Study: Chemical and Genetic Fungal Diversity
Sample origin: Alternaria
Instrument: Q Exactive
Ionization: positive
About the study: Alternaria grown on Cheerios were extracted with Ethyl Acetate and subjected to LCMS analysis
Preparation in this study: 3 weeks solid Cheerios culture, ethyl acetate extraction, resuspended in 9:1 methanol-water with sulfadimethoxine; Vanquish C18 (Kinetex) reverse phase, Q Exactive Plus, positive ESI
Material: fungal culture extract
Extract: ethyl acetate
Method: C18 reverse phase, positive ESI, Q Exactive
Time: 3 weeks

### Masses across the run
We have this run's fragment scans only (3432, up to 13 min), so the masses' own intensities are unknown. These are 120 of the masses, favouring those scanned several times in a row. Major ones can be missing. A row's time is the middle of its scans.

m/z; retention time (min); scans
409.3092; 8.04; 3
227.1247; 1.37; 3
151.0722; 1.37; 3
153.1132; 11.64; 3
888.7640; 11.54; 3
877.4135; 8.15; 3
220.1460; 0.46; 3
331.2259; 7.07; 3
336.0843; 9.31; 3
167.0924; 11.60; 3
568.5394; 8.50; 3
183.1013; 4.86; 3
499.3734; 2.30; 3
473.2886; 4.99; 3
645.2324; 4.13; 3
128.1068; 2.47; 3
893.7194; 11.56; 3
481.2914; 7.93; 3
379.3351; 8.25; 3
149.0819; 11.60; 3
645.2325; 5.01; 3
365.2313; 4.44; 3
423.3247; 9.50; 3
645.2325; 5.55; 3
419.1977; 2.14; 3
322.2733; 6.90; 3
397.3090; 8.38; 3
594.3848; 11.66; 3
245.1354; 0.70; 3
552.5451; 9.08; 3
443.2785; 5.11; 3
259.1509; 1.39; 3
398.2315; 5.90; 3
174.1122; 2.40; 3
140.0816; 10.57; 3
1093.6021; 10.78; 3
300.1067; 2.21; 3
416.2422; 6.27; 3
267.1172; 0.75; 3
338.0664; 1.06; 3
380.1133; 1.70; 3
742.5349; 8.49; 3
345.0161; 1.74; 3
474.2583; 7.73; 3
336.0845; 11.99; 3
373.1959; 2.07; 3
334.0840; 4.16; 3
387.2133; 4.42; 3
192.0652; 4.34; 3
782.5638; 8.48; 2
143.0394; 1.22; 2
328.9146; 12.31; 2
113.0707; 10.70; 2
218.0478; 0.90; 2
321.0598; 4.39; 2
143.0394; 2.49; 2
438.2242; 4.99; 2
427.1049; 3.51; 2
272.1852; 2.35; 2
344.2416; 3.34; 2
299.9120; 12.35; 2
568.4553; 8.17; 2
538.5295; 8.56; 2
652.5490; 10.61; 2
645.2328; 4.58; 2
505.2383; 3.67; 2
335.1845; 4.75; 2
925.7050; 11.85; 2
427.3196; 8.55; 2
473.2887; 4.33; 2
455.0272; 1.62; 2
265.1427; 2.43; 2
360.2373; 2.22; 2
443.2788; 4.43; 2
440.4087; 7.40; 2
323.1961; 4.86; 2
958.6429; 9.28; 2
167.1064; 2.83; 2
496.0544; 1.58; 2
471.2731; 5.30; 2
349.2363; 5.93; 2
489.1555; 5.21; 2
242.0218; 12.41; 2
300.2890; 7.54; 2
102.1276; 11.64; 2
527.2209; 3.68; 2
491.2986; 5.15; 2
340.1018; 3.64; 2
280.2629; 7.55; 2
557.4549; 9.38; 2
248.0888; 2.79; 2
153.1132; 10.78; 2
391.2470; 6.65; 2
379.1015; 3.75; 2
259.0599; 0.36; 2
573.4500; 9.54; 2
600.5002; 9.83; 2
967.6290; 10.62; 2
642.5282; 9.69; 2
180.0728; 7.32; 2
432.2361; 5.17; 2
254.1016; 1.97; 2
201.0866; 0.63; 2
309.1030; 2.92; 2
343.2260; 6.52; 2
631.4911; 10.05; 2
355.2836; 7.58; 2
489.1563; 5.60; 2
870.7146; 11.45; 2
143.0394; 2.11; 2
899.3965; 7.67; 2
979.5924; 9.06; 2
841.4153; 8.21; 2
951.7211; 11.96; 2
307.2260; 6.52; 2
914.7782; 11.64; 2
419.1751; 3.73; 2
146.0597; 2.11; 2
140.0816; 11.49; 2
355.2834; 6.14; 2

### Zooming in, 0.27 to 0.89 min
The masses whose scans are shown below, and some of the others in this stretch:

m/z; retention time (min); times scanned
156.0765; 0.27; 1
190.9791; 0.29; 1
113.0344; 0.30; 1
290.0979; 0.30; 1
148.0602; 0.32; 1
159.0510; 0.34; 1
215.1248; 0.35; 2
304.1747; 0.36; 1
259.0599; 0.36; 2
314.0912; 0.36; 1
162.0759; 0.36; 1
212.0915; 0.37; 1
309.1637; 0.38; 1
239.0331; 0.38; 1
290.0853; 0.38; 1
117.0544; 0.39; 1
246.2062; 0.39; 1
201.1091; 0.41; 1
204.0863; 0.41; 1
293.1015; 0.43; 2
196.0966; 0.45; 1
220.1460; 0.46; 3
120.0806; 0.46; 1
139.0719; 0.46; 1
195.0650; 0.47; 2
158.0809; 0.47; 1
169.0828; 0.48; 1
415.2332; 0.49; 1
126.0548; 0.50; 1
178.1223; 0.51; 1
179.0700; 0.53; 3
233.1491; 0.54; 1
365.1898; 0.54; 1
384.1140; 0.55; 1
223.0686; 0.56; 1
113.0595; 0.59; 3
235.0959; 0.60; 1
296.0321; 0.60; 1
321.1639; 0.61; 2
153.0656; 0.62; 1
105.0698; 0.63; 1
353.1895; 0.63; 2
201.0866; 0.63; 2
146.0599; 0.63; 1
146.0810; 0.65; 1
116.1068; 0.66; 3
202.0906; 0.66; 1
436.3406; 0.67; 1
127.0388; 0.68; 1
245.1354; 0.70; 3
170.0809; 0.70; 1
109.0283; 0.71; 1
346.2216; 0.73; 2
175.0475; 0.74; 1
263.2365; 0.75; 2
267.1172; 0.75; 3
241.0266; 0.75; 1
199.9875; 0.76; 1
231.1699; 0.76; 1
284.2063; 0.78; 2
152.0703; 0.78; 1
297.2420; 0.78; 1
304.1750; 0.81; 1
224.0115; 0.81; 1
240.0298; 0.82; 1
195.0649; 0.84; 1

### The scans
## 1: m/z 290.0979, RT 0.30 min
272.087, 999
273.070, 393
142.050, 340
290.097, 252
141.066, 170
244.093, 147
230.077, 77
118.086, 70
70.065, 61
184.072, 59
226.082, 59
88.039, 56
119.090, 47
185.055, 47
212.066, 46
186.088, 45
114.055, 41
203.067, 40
Ion formula C10H16N3O7+; adduct and structure open. Estimated probability 0.98.
Annotated peaks:
70.065: C4H8N+
88.039: C3H6NO2+
114.055: C5H8NO2+
118.086: C5H12NO2+
141.066: C6H9N2O2+
142.050: C6H8NO3+
184.072: C7H10N3O3+
185.055: C7H9N2O4+
186.088: C7H12N3O3+
203.067: C7H11N2O5+ loss of C3H5NO2
212.066: C8H10N3O4+ loss of C2H6O3
226.082: C9H12N3O4+ loss of CH2O2 + H2O
230.077: C8H12N3O5+ loss of C2H4O2
244.093: C9H14N3O5+ loss of CH2O2
272.087: C10H14N3O6+ loss of H2O
290.097: precursor

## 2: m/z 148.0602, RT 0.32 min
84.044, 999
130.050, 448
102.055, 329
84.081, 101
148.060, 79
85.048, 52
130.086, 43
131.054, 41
[M+H]+ of glutamic acid (C5H9NO4); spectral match. NC(CCC(=O)O)C(=O)O. Belongs to Organic acids and derivatives > Carboxylic acids and derivatives.
Annotated peaks:
84.044: C4H6NO+ loss of CH2O2 + H2O
102.055: C4H8NO2+ loss of CH2O2
130.050: C5H8NO3+ loss of H2O
148.060: precursor

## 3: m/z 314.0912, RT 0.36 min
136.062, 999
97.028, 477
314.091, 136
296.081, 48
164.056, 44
[M+H]+ of 5'-Deoxy-5'-(methylsulfinyl)adenosine (C11H15N5O4S); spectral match. CS(=O)CC1OC(n2cnc3c(N)ncnc32)C(O)C1O. Belongs to Nucleosides, nucleotides, and analogues / 5'-deoxyribonucleosides.
Annotated peaks:
97.028: C5H5O2+
136.062: C5H6N5+ protonated adenine
164.056: C6H6N5O+
314.091: precursor

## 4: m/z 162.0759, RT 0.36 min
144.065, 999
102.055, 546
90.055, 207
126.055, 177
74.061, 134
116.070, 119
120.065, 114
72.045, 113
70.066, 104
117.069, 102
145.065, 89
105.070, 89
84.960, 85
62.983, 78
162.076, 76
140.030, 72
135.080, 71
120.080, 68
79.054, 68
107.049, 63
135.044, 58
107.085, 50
C6H12NO4+; most likely C6H11NO4 as [M+H]+. No structure assigned. Estimated probability 0.91.
Annotated peaks:
70.066: C4H8N+ loss of C2H4O4
72.045: C3H6NO+ loss of C3H6O3
74.061: C3H8NO+ loss of C3H4O3
90.055: C3H8NO2+ loss of C3H4O2
102.055: C4H8NO2+ loss of C2H4O2
116.070: C5H10NO2+ loss of CH2O2
120.065: C4H10NO3+ loss of C2H2O
126.055: C6H8NO2+ loss of 2 H2O
144.065: C6H10NO3+ loss of H2O
162.076: precursor

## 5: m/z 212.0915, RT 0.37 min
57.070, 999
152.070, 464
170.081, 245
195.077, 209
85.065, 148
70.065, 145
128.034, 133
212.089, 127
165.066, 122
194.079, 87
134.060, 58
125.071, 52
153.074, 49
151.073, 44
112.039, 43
Ion formula C10H14NO4+; adduct and structure open. Estimated probability 0.99.
Annotated peaks:
57.070: C4H9+
70.065: C4H8N+
85.065: C5H9O+
112.039: C5H6NO2+
128.034: C5H6NO3+ loss of C5H8O
134.060: C8H8NO+ loss of C2H6O3
152.070: C8H10NO2+ loss of C2H4O2
170.081: C8H12NO3+ loss of C2H2O
212.089: precursor

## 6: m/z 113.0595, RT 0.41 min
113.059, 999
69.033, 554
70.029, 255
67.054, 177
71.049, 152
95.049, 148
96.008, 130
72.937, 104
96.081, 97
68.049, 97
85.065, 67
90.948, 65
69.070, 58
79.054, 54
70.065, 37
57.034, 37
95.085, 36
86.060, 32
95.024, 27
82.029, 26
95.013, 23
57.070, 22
Ion formula C6H9O2+; adduct and structure open. May be an in-source fragment. Estimated probability 1.00.
Annotated peaks:
57.034: C3H5O+ loss of C3H4O
57.070: C4H9+ loss of C2O2
67.054: C5H7+ loss of CH2O2
69.033: C4H5O+ loss of C2H4O
69.070: C5H9+ loss of CO2
71.049: C4H7O+ loss of C2H2O
85.065: C5H9O+ loss of CO
95.049: C6H7O+ loss of H2O
113.059: precursor

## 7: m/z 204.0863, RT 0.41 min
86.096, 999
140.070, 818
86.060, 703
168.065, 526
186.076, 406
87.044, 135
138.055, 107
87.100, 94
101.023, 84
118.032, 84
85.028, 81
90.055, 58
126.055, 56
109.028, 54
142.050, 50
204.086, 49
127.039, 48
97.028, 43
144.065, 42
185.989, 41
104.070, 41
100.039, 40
Ion formula C8H14NO5+; adduct and structure open. Estimated probability 1.00.
Annotated peaks:
85.028: C4H5O2+
86.060: C4H8NO+
86.096: C5H12N+
87.044: C4H7O2+
90.055: C3H8NO2+
97.028: C5H5O2+
100.039: C4H6NO2+
101.023: C4H5O3+
104.070: C4H10NO2+
109.028: C6H5O2+
126.055: C6H8NO2+ loss of C2H6O3
127.039: C6H7O3+ loss of C2H7NO2
138.055: C7H8NO2+
140.070: C7H10NO2+ loss of CH2O2 + H2O
142.050: C6H8NO3+ loss of C2H6O2
144.065: C6H10NO3+ loss of C2H4O2
168.065: C8H10NO3+ loss of 2 H2O
186.076: C8H12NO4+ loss of H2O
204.086: precursor

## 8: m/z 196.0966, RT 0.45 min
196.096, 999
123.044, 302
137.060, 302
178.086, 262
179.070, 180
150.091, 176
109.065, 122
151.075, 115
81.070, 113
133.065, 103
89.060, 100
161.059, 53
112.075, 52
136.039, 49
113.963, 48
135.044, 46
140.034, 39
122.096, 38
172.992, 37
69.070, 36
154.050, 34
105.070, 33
Ion formula C10H14NO3+; adduct and structure open. Estimated probability 0.99.
Annotated peaks:
69.070: C5H9+
81.070: C6H9+
89.060: C4H9O2+
105.070: C8H9+ loss of C2H5NO3
109.065: C7H9O+ loss of C3H5NO2
112.075: C6H10NO+ loss of C4H4O2
122.096: C8H12N+ loss of C2H2O3
123.044: C7H7O2+ loss of C3H7NO
133.065: C9H9O+ loss of CH5NO2
135.044: C8H7O2+ loss of C2H7NO
136.039: C7H6NO2+ loss of C3H8O
137.060: C8H9O2+ loss of C2H5NO
140.034: C6H6NO3+ loss of C4H8
150.091: C9H12NO+ loss of CH2O2
151.075: C9H11O2+ loss of CH3NO
154.050: C7H8NO3+ loss of C3H6
161.059: C10H9O2+ loss of H2O + NH3
178.086: C10H12NO2+ loss of H2O
179.070: C10H11O3+ loss of NH3
196.096: precursor

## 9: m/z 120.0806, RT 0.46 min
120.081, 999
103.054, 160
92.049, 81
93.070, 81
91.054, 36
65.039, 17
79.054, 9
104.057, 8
Ion formula C8H10N+; adduct and structure open. Estimated probability 1.00.
Annotated peaks:
65.039: C5H5+ loss of C3H5N
79.054: C6H7+ loss of C2H3N
91.054: C7H7+ loss of CH3N
92.049: C6H6N+ loss of C2H4
93.070: C7H9+ loss of HCN
103.054: C8H7+ loss of NH3
120.081: precursor

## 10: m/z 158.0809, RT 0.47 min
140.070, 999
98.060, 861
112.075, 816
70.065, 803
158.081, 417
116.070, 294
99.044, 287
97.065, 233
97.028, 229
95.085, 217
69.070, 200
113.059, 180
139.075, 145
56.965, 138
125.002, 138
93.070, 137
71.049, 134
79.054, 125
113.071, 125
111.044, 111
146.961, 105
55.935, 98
C7H12NO3+; most likely C7H11NO3 as [M+H]+. No structure assigned. Estimated probability 0.75.
Possible structures for C7H11NO3 [M+H]+ (probability):
N-acetylproline, CC(=O)N1CCCC1C(=O)O 6%
2-acetamidopent-2-enoic acid, CCC=C(NC(C)=O)C(=O)O 4%
something else 90%
Annotated peaks:
69.070: C5H9+ loss of C2H3NO3
70.065: C4H8N+ loss of C3H4O3
71.049: C4H7O+ loss of C3H5NO2
79.054: C6H7+ loss of CH5NO3
97.028: C5H5O2+ loss of C2H7NO
97.065: C6H9O+ loss of CH3NO2
98.060: C5H8NO+ loss of C2H4O2
99.044: C5H7O2+ loss of C2H5NO
111.044: C6H7O2+ loss of CH5NO
112.075: C6H10NO+ loss of CH2O2
113.059: C6H9O2+ loss of CH3NO
116.070: C5H10NO2+ loss of C2H2O
140.070: C7H10NO2+ loss of H2O
158.081: precursor

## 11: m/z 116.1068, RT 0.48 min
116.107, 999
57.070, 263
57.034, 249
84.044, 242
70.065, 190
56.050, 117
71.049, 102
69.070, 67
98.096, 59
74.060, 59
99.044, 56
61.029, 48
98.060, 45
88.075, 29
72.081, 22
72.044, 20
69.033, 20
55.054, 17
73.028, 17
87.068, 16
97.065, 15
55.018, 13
Ion formula C6H14NO+; adduct and structure open. May be an in-source fragment. Estimated probability 1.00.
Annotated peaks:
55.018: C3H3O+
55.054: C4H7+ loss of C2H7NO
56.050: C3H6N+ loss of C3H8O
57.034: C3H5O+ loss of C3H9N
57.070: C4H9+ loss of C2H5NO
69.070: C5H9+ loss of CH5NO
70.065: C4H8N+ loss of C2H6O
71.049: C4H7O+ loss of C2H7N
72.044: C3H6NO+ loss of C3H8
72.081: C4H10N+ loss of C2H4O
74.060: C3H8NO+ loss of C3H6
88.075: C4H10NO+ loss of C2H4
98.096: C6H12N+ loss of H2O
116.107: precursor

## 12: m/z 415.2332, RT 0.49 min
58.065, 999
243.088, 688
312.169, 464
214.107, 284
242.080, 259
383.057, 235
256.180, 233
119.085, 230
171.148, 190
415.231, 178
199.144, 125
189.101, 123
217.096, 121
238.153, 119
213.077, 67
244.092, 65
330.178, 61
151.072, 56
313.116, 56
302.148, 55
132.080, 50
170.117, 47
[M+H]+ of C22H30N4O4: Tentoxin, CC(C)CC1NC(=O)C(C)N(C)C(=O)CNC(=O)C(=Cc2ccccc2)N(C)C1=O, or an isomer much like it. Estimated probability 0.93. Class: Carboxylic acids and derivatives.
Possible structures for C22H30N4O4 [M+H]+ (probability):
Tentoxin, CC(C)CC1NC(=O)C(C)N(C)C(=O)CNC(=O)C(=Cc2ccccc2)N(C)C1=O 31%
CCCCC1NC(=O)C(C)N(C)C(=O)CNC(=O)C(=Cc2ccccc2)N(C)C1=O 4%
CC(C)CC1NC(=O)C(=Cc2ccccc2)N(C)C(=O)CNC(=O)C(C)N(C)C1=O 4%
CCC(C)C1NC(=O)C(C)N(C)C(=O)CNC(=O)C(=Cc2ccccc2)N(C)C1=O (in silico) 3%
something else 58%
Annotated peaks:
58.065: C3H8N+
119.085: C9H11+
132.080: C9H10N+
170.117: C9H16NO2+
171.148: C9H19N2O+
189.101: C11H13N2O+
199.144: C10H19N2O2+
213.077: C11H9N4O+
214.107: C10H16NO4+
217.096: C12H13N2O2+
242.080: C14H12NO3+
243.088: C14H13NO3+•
256.180: C16H22N3+
312.169: C18H22N3O2+
415.231: precursor

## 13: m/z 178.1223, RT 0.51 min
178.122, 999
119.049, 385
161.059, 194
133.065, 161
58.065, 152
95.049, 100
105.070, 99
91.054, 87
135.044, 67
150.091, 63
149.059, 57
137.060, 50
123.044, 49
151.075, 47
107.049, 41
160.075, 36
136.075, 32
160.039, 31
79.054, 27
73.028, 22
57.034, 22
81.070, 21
Ion formula C11H16NO+; adduct and structure open. Estimated probability 0.96.
Possible structures for C11H16NO [M]+ (probability):
(2-formylphenyl)methyl-trimethylazanium, C[N+](C)(C)Cc1ccccc1C=O 25%
trimethyl(phenacyl)azanium, C[N+](C)(C)CC(=O)c1ccccc1 4%
(3-formylphenyl)methyl-trimethylazanium, C[N+](C)(C)Cc1cccc(C=O)c1 3%
something else 68%
Annotated peaks:
57.034: C3H5O+
58.065: C3H8N+
79.054: C6H7+ loss of C5H9NO
81.070: C6H9+ loss of C5H7NO
91.054: C7H7+ loss of C4H9NO
95.049: C6H7O+ loss of C5H9N
105.070: C8H9+ loss of C3H7NO
107.049: C7H7O+ loss of C4H9N
119.049: C8H7O+ loss of C3H9N
133.065: C9H9O+ loss of C2H7N
136.075: C8H10NO+ loss of C3H6
150.091: C9H12NO+ loss of C2H4
178.122: precursor

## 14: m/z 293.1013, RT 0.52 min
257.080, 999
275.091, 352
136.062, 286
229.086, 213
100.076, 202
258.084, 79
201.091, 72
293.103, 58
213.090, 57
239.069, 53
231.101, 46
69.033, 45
Best structure, with high confidence: Altenuene, COc1cc(O)c2c(c1)C1=CC(O)C(O)CC1(C)OC2=O (C15H16O6, [M+H]+). Estimated probability 0.90.
Possible structures for C15H16O6 [M+H]+ (probability):
Altenuene, COc1cc(O)c2c(c1)C1=CC(O)C(O)CC1(C)OC2=O 90%
something else 10%
Annotated peaks:
69.033: C4H5O+
201.091: C13H13O2+ loss of C2H4O4
213.090: C14H13O2+ loss of CH4O4
229.086: C14H13O3+ loss of CH2O2 + H2O
231.101: C14H15O3+ loss of CH2O3
239.069: C15H11O3+ loss of 3 H2O
257.080: C15H13O4+ loss of 2 H2O
275.091: C15H15O5+ loss of H2O
293.103: precursor

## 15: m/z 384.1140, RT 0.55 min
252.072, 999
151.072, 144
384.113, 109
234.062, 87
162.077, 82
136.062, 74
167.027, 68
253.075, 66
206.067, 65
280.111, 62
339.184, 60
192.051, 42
Best structure, with high confidence: S-N6-succinyladenosine, O=C(O)CC(Nc1ncnc2c1ncn2C1OC(CO)C(O)C1O)C(=O)O (C14H17N5O8, [M+H]+). Estimated probability 0.92. Class: Purine nucleosides.
Possible structures for C14H17N5O8 [M+H]+ (probability):
S-N6-succinyladenosine, O=C(O)CC(Nc1ncnc2c1ncn2C1OC(CO)C(O)C1O)C(=O)O 92%
something else 8%
Annotated peaks:
136.062: C5H6N5+ protonated adenine
162.077: C7H8N5+
192.051: C7H6N5O2+
206.067: C8H8N5O2+
234.062: C9H8N5O3+
252.072: C9H10N5O4+ (piece *n1cnc2c(NC(CC(=O)O)C(=O)O)ncnc21)
384.113: precursor

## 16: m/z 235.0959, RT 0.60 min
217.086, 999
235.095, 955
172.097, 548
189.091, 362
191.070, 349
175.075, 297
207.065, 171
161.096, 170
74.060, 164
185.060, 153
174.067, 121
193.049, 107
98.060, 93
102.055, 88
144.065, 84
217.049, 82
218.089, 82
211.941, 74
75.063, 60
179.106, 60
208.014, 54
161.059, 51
C13H15O4+; most likely C13H14O4 as [M+H]+. No structure assigned. Estimated probability 0.97.
Annotated peaks:
161.059: C10H9O2+ loss of C3H6O2
161.096: C11H13O+ loss of C2H2O3
174.067: C11H10O2+•
175.075: C11H11O2+ loss of C2H4O2
179.106: C11H15O2+ loss of C2O2
185.060: C12H9O2+
189.091: C12H13O2+ loss of CH2O2
191.070: C11H11O3+ loss of C2H4O
193.049: C10H9O4+ loss of C3H6
207.065: C11H11O4+ loss of C2H4
217.086: C13H13O3+ loss of H2O
235.095: precursor

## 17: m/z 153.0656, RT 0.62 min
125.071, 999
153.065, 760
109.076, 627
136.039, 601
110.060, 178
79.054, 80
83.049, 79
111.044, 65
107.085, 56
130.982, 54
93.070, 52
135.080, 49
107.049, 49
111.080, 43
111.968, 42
C7H9N2O2+; most likely C7H8N2O2 as [M+H]+. No structure assigned. Estimated probability 0.94.
Annotated peaks:
79.054: C6H7+ loss of CH2N2O2
83.049: C5H7O+ loss of C2H2N2O
109.076: C6H9N2+ loss of CO2
110.060: C6H8NO+ loss of HNCO
111.044: C6H7O2+ loss of CH2N2
125.071: C6H9N2O+ loss of CO
136.039: C7H6NO2+ loss of NH3
153.065: precursor

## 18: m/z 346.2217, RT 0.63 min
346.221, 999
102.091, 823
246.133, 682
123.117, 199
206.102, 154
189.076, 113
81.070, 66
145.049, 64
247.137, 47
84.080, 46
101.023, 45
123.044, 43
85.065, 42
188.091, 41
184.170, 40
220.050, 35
C17H32NO6+; most likely C17H31NO6 as [M+H]+. No structure assigned. Estimated probability 0.99.
Possible structures for C17H31NO6 [M+H]+ (probability):
CC1(C)CC(O)CC(C)(C)N1CCOC(=O)CCC(=O)OCCO (in silico) 16%
COC(=O)CC(OCCN1C(C)(C)CC(O)CC1(C)C)C(=O)OC 3%
something else 81%
Annotated peaks:
81.070: C6H9+
84.080: C5H10N+
85.065: C5H9O+
101.023: C4H5O3+
102.091: C5H12NO+
123.044: C7H7O2+
123.117: C9H15+
145.049: C6H9O4+
184.170: C11H22NO+
188.091: C8H14NO4+
189.076: C8H13O5+
206.102: C8H16NO5+
246.133: C11H20NO5+
346.221: precursor

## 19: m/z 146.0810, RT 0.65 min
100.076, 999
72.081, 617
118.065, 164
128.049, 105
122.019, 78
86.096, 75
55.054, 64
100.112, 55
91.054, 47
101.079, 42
C6H12NO3+; most likely C6H11NO3 as [M+H]+. No structure assigned. Estimated probability 0.97. Class: Carboxylic acids and derivatives.
Possible structures for C6H11NO3 [M+H]+ (probability):
2-formamido-3-methylbutanoic acid, CC(C)C(NC=O)C(=O)O 48%
something else 52%
Annotated peaks:
55.054: C4H7+ loss of C2H5NO3
72.081: C4H10N+ loss of C2H2O3
100.076: C5H10NO+ loss of CH2O2

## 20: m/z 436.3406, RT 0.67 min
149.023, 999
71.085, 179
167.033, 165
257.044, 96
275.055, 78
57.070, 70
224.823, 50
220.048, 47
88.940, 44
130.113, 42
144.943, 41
C26H46NO4+; most likely C26H42O4 as [M+NH4]+. No structure assigned. Estimated probability 0.97. Class: Benzene and substituted derivatives.
Possible structures for C26H42O4 [M+NH4]+ (probability):
Dinonyl phthalate, CCCCCCCCCOC(=O)c1ccccc1C(=O)OCCCCCCCCC 4%
Di(2,6-dimethyl-4-heptyl) phthalate, CC(C)CC(CC(C)C)OC(=O)c1ccccc1C(=O)OC(CC(C)C)CC(C)C 4%
bis(2-propylhexyl) benzene-1,4-dicarboxylate, CCCCC(CCC)COC(=O)c1ccc(C(=O)OCC(CCC)CCCC)cc1 3%
bis(3,5,5-trimethylhexyl) benzene-1,4-dicarboxylate, CC(CCOC(=O)c1ccc(C(=O)OCCC(C)CC(C)(C)C)cc1)CC(C)(C)C 3%
something else 86%
Annotated peaks:
57.070: C4H9+
71.085: C5H11+
149.023: C8H5O3+
167.033: C8H7O4+

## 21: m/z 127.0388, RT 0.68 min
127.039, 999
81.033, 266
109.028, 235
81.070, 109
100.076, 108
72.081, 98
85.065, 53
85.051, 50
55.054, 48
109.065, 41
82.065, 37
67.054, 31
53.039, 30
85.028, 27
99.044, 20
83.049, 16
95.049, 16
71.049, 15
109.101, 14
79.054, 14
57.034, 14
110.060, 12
Ion formula C6H7O3+; adduct and structure open. Estimated probability 1.00.
Annotated peaks:
53.039: C4H5+ loss of C2H2O3
55.054: C4H7+ loss of C2O3
57.034: C3H5O+ loss of C3H2O2
71.049: C4H7O+ loss of C2O2
81.033: C5H5O+ loss of CH2O2
83.049: C5H7O+ loss of CO2
85.028: C4H5O2+ loss of C2H2O
99.044: C5H7O2+ loss of CO
109.028: C6H5O2+ loss of H2O
127.039: precursor

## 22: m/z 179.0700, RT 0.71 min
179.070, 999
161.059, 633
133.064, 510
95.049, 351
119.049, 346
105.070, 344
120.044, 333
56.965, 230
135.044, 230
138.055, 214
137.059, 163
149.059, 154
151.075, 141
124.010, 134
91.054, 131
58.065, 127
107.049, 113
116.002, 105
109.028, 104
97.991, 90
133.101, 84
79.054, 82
C10H11O3+; most likely C10H10O3 as [M+H]+. No structure assigned. Estimated probability 0.88.
Annotated peaks:
79.054: C6H7+
91.054: C7H7+ loss of C3H4O3
95.049: C6H7O+ loss of C4H4O2
105.070: C8H9+ loss of C2H2O3
107.049: C7H7O+ loss of C3H4O2
109.028: C6H5O2+ loss of C4H6O
119.049: C8H7O+ loss of C2H4O2
133.064: C9H9O+ loss of CH2O2
135.044: C8H7O2+ loss of C2H4O
137.059: C8H9O2+ loss of C2H2O
149.059: C9H9O2+ loss of CH2O
151.075: C9H11O2+ loss of CO
161.059: C10H9O2+ loss of H2O
179.070: precursor

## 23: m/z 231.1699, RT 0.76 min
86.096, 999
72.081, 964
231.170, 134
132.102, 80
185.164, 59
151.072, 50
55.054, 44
C11H22N2O3, [M+H]+: ValylIsoleucine or an isomer (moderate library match). CCC(C)C(NC(=O)C(N)C(C)C)C(=O)O The spectrum does not separate it from Leucylvaline (CC(C)CC(N)C(=O)NC(C(=O)O)C(C)C). Compound class: Carboxylic acids and derivatives.
Annotated peaks:
55.054: C4H7+
72.081: C4H10N+
86.096: C5H12N+
132.102: C6H14NO2+ loss of C5H9NO
185.164: C10H21N2O+ loss of CH2O2
231.170: precursor

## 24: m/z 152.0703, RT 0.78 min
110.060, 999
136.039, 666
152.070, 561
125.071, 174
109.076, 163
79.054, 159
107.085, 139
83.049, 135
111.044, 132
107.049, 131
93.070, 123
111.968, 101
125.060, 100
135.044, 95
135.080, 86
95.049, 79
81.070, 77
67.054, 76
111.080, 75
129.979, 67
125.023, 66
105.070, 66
Ion formula C8H10NO2+; adduct and structure open. Estimated probability 1.00.
Possible structures for C8H9NO2 [M+H]+ (probability):
Acetaminophen, CC(=O)Nc1ccc(O)cc1 19%
1-(4-amino-2-hydroxyphenyl)ethanone, CC(=O)c1ccc(N)cc1O 5%
3-Acetamidophenol, CC(=O)Nc1cccc(O)c1 4%
something else 72%
Annotated peaks:
67.054: C5H7+ loss of C3H3NO2
79.054: C6H7+ loss of C2H3NO2
81.070: C6H9+ loss of C2HNO2
83.049: C5H7O+ loss of C3H3NO
93.070: C7H9+ loss of CHNO2
95.049: C6H7O+ loss of C2H3NO
107.049: C7H7O+ loss of CH3NO
110.060: C6H8NO+ loss of C2H2O
111.044: C6H7O2+ loss of C2H3N
125.060: C7H9O2+ loss of HCN
135.044: C8H7O2+ loss of NH3
136.039: C7H6NO2+ loss of CH4
152.070: precursor

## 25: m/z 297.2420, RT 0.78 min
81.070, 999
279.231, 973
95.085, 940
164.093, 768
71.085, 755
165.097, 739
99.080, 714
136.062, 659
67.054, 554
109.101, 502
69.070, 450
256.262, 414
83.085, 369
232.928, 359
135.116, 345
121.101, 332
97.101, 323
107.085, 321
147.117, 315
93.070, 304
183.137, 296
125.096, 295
Ion formula C18H33O3+; adduct and structure open. Estimated probability 1.00.
Annotated peaks:
67.054: C5H7+
69.070: C5H9+
71.085: C5H11+
81.070: C6H9+
83.085: C6H11+
93.070: C7H9+
95.085: C7H11+
97.101: C7H13+
99.080: C6H11O+
107.085: C8H11+
109.101: C8H13+
125.096: C8H13O+
135.116: C10H15+
147.117: C11H15+
183.137: C11H19O2+
279.231: C18H31O2+ loss of H2O

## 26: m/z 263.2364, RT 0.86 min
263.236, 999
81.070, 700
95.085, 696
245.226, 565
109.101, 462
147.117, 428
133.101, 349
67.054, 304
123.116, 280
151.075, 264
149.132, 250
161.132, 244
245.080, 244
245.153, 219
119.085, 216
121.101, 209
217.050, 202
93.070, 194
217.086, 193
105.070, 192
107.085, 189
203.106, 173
Ion formula C18H31O+; adduct and structure open. Estimated probability 1.00.
Annotated peaks:
67.054: C5H7+
81.070: C6H9+
93.070: C7H9+
95.085: C7H11+
105.070: C8H9+
107.085: C8H11+
109.101: C8H13+
119.085: C9H11+
123.116: C9H15+
133.101: C10H13+
147.117: C11H15+
149.132: C11H17+
161.132: C12H17+
245.226: C18H29+ loss of H2O
263.236: precursor

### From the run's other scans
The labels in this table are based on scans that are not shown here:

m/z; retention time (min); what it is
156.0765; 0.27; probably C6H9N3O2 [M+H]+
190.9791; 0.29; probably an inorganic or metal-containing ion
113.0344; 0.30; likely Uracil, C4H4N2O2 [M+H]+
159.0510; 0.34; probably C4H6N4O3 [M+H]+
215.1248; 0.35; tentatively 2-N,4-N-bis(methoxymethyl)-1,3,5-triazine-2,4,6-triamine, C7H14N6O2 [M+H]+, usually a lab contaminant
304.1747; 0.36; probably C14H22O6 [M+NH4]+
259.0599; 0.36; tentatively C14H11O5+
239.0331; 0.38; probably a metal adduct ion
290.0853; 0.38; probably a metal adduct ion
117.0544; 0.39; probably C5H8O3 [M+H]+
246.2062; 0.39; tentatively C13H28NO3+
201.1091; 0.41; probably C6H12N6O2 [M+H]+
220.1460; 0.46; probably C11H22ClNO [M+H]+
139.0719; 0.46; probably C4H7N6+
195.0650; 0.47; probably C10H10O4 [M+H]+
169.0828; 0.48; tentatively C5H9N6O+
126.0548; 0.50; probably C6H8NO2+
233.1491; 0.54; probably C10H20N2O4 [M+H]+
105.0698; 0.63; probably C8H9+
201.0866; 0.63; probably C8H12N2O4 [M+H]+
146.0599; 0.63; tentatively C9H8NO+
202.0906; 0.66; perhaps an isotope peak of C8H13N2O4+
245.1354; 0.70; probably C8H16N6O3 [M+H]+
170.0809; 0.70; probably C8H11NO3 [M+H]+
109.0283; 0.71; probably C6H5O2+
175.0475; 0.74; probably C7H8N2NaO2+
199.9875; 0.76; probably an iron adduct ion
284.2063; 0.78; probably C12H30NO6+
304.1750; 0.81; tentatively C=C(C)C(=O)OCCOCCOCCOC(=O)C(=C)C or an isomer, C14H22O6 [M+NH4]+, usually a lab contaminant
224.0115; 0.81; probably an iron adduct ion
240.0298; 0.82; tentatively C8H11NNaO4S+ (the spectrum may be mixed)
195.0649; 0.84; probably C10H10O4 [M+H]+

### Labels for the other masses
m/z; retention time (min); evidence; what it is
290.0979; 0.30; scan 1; C10H16N3O7+
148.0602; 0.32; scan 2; putatively glutamic acid, C5H9NO4 [M+H]+
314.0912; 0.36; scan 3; putatively 5'-Deoxy-5'-(methylsulfinyl)adenosine, C11H15N5O4S [M+H]+
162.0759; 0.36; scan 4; probably C6H11NO4 [M+H]+
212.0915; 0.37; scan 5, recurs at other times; C10H14NO4+ (perhaps background, or a peak's tail)
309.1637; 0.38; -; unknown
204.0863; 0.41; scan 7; C8H14NO5+
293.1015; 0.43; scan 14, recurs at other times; Altenuene, C15H16O6 [M+H]+ (perhaps background, or a peak's tail)
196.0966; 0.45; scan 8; C10H14NO3+
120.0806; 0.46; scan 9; C8H10N+
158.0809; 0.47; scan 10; probably C7H11NO3 [M+H]+
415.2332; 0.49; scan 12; Tentoxin or an isomer, C22H30N4O4 [M+H]+
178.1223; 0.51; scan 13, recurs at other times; C11H16NO+ (perhaps background, or a peak's tail)
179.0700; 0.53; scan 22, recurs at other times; probably C10H10O3 [M+H]+ (perhaps background, or a peak's tail)
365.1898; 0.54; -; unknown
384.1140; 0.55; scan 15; S-N6-succinyladenosine, C14H17N5O8 [M+H]+
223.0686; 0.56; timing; probably [M+Na]+ of the molecule that gives 201.0866 (C8H12N2O4)
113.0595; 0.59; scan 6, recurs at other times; C6H9O2+ (perhaps background, or a peak's tail)
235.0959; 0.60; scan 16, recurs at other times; probably C13H14O4 [M+H]+ (perhaps background, or a peak's tail)
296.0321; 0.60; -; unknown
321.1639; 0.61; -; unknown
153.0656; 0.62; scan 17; probably C7H8N2O2 [M+H]+
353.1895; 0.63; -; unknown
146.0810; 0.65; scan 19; probably C6H11NO3 [M+H]+
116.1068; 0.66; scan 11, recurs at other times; C6H14NO+ (perhaps background, or a peak's tail)
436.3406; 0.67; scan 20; probably C26H42O4 [M+NH4]+
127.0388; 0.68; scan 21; C6H7O3+
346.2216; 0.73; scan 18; probably C17H31NO6 [M+H]+
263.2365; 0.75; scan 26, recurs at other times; C18H31O+ (perhaps background, or a peak's tail)
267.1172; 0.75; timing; probably [M+Na]+ of the molecule that gives 245.1354 (C8H16N6O3)
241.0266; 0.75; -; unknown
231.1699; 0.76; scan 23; tentatively ValylIsoleucine or an isomer, C11H22N2O3 [M+H]+
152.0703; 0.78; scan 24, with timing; probably [M+H-H2O]+ of the molecule that gives 170.0809 (C8H11NO3)
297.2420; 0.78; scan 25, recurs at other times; C18H33O3+ (perhaps background, or a peak's tail)

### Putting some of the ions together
- At 0.63 min, 2 masses probably come from one molecule, C8H12N2O4: 201.0866 [M+H]+ and 223.0686 [M+Na]+.
- At 0.70 min, 2 masses probably come from one molecule, C8H16N6O3: 245.1354 [M+H]+ and 267.1172 [M+Na]+.
- At 0.70 min, 2 masses probably come from one molecule, C8H11NO3: 170.0809 [M+H]+ and 152.0703 [M+H-H2O]+.